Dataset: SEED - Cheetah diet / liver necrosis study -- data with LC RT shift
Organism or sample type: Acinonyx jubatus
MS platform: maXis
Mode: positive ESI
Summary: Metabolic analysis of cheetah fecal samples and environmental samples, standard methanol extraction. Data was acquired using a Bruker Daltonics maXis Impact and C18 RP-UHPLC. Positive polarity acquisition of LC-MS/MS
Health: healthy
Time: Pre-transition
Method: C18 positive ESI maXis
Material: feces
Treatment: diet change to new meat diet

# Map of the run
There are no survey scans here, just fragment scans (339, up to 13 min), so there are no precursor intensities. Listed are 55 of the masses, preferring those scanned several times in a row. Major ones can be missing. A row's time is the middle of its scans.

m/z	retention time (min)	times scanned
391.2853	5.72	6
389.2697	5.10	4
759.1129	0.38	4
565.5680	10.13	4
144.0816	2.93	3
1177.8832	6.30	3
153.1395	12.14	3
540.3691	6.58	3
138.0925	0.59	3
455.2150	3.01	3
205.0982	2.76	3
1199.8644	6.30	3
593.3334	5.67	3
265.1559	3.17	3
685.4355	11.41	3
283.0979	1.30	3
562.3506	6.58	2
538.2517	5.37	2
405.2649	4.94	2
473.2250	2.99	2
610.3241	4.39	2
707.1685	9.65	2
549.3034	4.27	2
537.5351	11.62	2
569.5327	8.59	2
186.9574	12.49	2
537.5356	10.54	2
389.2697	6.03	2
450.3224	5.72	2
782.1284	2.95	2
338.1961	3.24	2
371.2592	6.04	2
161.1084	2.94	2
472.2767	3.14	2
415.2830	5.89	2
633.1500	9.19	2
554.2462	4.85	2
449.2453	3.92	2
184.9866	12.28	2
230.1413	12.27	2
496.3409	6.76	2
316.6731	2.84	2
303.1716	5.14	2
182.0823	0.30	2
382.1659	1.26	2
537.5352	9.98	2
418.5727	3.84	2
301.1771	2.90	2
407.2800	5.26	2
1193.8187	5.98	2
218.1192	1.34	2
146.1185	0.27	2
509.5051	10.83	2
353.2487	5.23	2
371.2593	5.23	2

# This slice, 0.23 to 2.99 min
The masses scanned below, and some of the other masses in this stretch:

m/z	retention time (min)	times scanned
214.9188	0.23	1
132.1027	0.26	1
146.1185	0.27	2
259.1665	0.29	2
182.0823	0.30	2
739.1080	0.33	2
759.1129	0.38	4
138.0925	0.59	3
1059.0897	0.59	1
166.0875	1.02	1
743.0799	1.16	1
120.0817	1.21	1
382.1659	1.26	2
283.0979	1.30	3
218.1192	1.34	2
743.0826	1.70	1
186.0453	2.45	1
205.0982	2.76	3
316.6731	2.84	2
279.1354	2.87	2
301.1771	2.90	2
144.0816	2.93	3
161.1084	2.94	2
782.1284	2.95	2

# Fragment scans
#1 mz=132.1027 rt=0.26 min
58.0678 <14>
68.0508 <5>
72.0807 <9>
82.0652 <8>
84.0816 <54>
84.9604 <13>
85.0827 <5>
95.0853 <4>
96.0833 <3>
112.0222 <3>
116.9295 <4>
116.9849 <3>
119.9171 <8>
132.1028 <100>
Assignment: Ion C6H14NO2+, likely [M+H]+ of C6H13NO2; structure open. (p = 0.96).
Structure candidates for C6H13NO2 [M+H]+, most likely first:
  4-(2-Hydroxyethyl)morpholine, OCCN1CCOCC1 0.12
  none of these 0.88
Fragment ions:
  m/z 132.1028 C6H14NO2+ (precursor)
  m/z 84.0816 C5H10N+ (CH4O2 lost)
  m/z 82.0652 C5H8N+
  m/z 72.0807 C4H10N+ (C2H4O2 lost)
  m/z 68.0508 C4H6N+

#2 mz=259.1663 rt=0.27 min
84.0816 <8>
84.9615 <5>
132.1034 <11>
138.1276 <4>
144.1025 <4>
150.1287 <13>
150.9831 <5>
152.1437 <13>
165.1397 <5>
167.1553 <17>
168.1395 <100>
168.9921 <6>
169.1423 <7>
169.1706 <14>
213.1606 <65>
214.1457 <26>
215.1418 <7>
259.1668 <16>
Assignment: Ion C12H23N2O4+, likely [M+H]+ of C12H22N2O4; structure open. (p = 0.94). Likely class: Carboxylic acids and derivatives.
Fragment ions:
  m/z 259.1668 C12H23N2O4+ (precursor)
  m/z 215.1418 C10H19N2O3+ (C2H4O lost)
  m/z 214.1457 C11H20NO3+ (CH3NO lost)
  m/z 213.1606 C11H21N2O2+ (CH2O2 lost)
  m/z 169.1706 C10H21N2+ (C2H2O4 lost)
  m/z 168.1395 C10H18NO+ (C2H5NO3 lost)
  m/z 167.1553 C10H19N2+ (C2H4O4 lost)
  m/z 165.1397 C10H17N2+ (C2H6O4 lost)
  m/z 152.1437 C10H18N+
  m/z 150.1287 C10H16N+
  m/z 144.1025 C7H14NO2+
  m/z 138.1276 C9H16N+
  m/z 132.1034 C6H14NO2+
  m/z 84.0816 C5H10N+

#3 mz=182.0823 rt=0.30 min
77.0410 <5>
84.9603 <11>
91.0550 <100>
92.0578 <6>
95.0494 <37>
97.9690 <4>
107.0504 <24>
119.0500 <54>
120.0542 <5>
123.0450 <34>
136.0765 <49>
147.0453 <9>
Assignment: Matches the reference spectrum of Tyrosine. Formula C9H11NO3, ion [M+H]+, structure NC(Cc1ccc(O)cc1)C(=O)O.
Fragment ions:
  m/z 136.0765 C8H10NO+ tyrosine immonium
  m/z 123.0450 C7H7O2+ (C2H5NO lost)
  m/z 119.0500 C8H7O+ (CH5NO2 lost)
  m/z 107.0504 C7H7O+ hydroxybenzyl
  m/z 95.0494 C6H7O+ (C3H5NO2 lost)
  m/z 91.0550 C7H7+ benzyl/tropylium

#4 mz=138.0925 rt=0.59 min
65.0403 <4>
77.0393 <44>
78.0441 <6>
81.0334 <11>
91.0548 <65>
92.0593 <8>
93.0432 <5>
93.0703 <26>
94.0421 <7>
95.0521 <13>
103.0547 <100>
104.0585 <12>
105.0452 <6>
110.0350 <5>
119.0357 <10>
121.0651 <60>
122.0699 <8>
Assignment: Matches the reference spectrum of Tyramine. Formula C8H11NO, ion [M+H]+, structure NCCc1ccc(O)cc1. Belongs to Benzenoids / Benzene and substituted derivatives.
Fragment ions:
  m/z 121.0651 C8H9O+ (NH3 lost)
  m/z 103.0547 C8H7+ (H2O + NH3 lost)
  m/z 93.0703 C7H9+ (CH3NO lost)
  m/z 91.0548 C7H7+ benzyl/tropylium
  m/z 77.0393 C6H5+ phenyl

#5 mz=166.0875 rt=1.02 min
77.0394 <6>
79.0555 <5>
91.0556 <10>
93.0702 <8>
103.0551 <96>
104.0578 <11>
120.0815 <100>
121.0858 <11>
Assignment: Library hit: Phenylalanine; C9H11NO2; [M+H]+; NC(Cc1ccccc1)C(=O)O. Isomers are not excluded. Compound class: Carboxylic acids and derivatives.
Fragment ions:
  m/z 120.0815 C8H10N+ phenylalanine immonium
  m/z 103.0551 C8H7+ (CH5NO2 lost)
  m/z 93.0702 C7H9+ (C2H3NO2 lost)
  m/z 91.0556 C7H7+ benzyl/tropylium
  m/z 79.0555 C6H7+ (C3H5NO2 lost)

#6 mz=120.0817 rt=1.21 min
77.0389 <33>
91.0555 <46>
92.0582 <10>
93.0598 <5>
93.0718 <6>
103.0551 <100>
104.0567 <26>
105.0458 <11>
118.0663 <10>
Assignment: The ion is C8H10N+. (p = 1.00).
Fragment ions:
  m/z 103.0551 C8H7+ (NH3 lost)
  m/z 91.0555 C7H7+ (CH3N lost)
  m/z 77.0389 C6H5+ (C2H5N lost)

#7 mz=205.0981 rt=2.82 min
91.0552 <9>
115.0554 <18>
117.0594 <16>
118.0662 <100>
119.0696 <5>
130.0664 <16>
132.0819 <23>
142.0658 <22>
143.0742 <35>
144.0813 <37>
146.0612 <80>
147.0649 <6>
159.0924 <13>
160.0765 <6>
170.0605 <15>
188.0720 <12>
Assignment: Tryptophan, C11H12N2O2, [M+H]+, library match (level 2). SMILES NC(Cc1c[nH]c2ccccc12)C(=O)O Regioisomers cannot be ruled out by MS2.
Fragment ions:
  m/z 188.0720 C11H10NO2+ (NH3 lost)
  m/z 170.0605 C11H8NO+ (H2O + NH3 lost)
  m/z 159.0924 C10H11N2+ tryptophan immonium
  m/z 146.0612 C9H8NO+ (C2H5NO lost)
  m/z 144.0813 C10H10N+ (CH3NO2 lost)
  m/z 143.0742 C10H9N+•
  m/z 142.0658 C10H8N+ (CH5NO2 lost)
  m/z 132.0819 C9H10N+ (C2H3NO2 lost)
  m/z 130.0664 C9H8N+ indolylmethyl (quinolinium)
  m/z 118.0662 C8H8N+ (C3H5NO2 lost)
  m/z 115.0554 C9H7+ (C2H6N2O2 lost)
  m/z 91.0552 C7H7+

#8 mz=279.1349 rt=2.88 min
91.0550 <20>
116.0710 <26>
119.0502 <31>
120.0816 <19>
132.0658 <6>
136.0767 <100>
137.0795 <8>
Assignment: Tentative: tyrosyl-proline (C14H18N2O4, [M+H]+), NC(Cc1ccc(O)cc1)C(=O)N1CCCC1C(=O)O, or a close isomer. Belongs to Organic acids and derivatives / Carboxylic acids and derivatives.
Fragment ions:
  m/z 136.0767 C8H10NO+
  m/z 120.0816 C8H10N+
  m/z 119.0502 C8H7O+
  m/z 116.0710 C5H10NO2+
  m/z 91.0550 C7H7+

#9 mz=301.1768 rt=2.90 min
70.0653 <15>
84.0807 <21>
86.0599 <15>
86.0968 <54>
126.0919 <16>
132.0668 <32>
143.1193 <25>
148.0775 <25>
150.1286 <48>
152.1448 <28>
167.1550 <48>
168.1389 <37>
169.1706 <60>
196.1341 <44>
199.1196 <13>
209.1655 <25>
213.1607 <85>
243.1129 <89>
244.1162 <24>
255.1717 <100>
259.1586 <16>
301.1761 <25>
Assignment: Ion formula probably C14H25N2O5+. (p = 0.71).
Structure candidates for C14H24N2O5 [M+H]+, most likely first:
  CC(=O)NC(CCCCNC1(C(=O)O)CCCC1)C(=O)O (in silico) 0.17
  none of these 0.83
Fragment ions:
  m/z 301.1761 C14H25N2O5+ (precursor)
  m/z 255.1717 C13H23N2O3+ (CH2O2 lost)
  m/z 243.1129 C11H17NO5+•
  m/z 213.1607 C11H21N2O2+ (C3H4O3 lost)
  m/z 209.1655 C12H21N2O+ (C2H4O4 lost)
  m/z 196.1341 C11H18NO2+
  m/z 169.1706 C10H21N2+
  m/z 168.1389 C10H18NO+
  m/z 167.1550 C10H19N2+
  m/z 152.1448 C10H18N+
  m/z 150.1286 C10H16N+
  m/z 148.0775 C9H10NO+
  m/z 143.1193 C7H15N2O+
  m/z 132.0668 C5H10NO3+
  m/z 126.0919 C7H12NO+
  m/z 86.0968 C5H12N+
  m/z 86.0599 C4H8NO+
  m/z 84.0807 C5H10N+
  m/z 70.0653 C4H8N+

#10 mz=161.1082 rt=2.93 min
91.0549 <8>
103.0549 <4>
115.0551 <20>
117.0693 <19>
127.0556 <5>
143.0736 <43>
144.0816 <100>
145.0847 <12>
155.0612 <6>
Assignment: Likely Tryptamine, NCCc1c[nH]c2ccccc12 (C10H12N2, [M+H]+). (p = 0.83).
Structure candidates for C10H12N2 [M+H]+, most likely first:
  Tryptamine, NCCc1c[nH]c2ccccc12 0.83
  none of these 0.17
Fragment ions:
  m/z 144.0816 C10H10N+ (NH3 lost)
  m/z 143.0736 C10H9N+•
  m/z 115.0551 C9H7+ (CH6N2 lost)
  m/z 103.0549 C8H7+ (C2H6N2 lost)
  m/z 91.0549 C7H7+ (C3H6N2 lost)

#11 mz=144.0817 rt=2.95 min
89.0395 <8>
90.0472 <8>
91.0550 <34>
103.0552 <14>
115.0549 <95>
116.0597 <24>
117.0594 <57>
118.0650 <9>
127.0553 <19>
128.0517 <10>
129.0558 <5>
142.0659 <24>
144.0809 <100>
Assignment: Elutes with scan 10, and the two masses fit one molecule, C10H12N2, as [M+H]+ there and [M+H-NH3]+ here. That would make the ion C10H10N+.
Fragment ions:
  m/z 144.0809 C10H10N+ (precursor)
  m/z 127.0553 C10H7+ (NH3 lost)
  m/z 115.0549 C9H7+ (CH3N lost)
  m/z 103.0552 C8H7+ (C2H3N lost)
  m/z 91.0550 C7H7+ (C3H3N lost)
  m/z 89.0395 C7H5+ (C3H5N lost)

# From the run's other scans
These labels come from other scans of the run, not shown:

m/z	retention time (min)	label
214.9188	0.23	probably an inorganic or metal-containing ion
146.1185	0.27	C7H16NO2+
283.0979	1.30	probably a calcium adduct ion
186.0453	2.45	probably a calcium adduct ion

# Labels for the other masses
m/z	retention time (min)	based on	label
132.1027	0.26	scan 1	probably C6H13NO2 [M+H]+
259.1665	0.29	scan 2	probably C12H22N2O4 [M+H]+
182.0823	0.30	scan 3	putatively Tyrosine, C9H11NO3 [M+H]+
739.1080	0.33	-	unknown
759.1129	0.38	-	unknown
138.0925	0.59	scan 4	putatively Tyramine, C8H11NO [M+H]+
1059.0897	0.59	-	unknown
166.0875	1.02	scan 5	putatively Phenylalanine, C9H11NO2 [M+H]+
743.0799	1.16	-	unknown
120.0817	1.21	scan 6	C8H10N+
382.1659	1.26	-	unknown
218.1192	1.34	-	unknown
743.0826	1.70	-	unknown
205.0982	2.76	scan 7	putatively Tryptophan, C11H12N2O2 [M+H]+
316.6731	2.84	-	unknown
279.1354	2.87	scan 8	tentatively tyrosyl-proline or an isomer, C14H18N2O4 [M+H]+
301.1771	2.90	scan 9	tentatively C14H25N2O5+
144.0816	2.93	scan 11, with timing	probably [M+H-NH3]+ of the molecule that gives 161.1084 (likely Tryptamine)
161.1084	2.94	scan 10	likely Tryptamine, C10H12N2 [M+H]+
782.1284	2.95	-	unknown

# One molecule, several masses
- At 2.94 min, 2 masses probably come from one molecule, likely Tryptamine (C10H12N2): 161.1084 [M+H]+ and 144.0816 [M+H-NH3]+.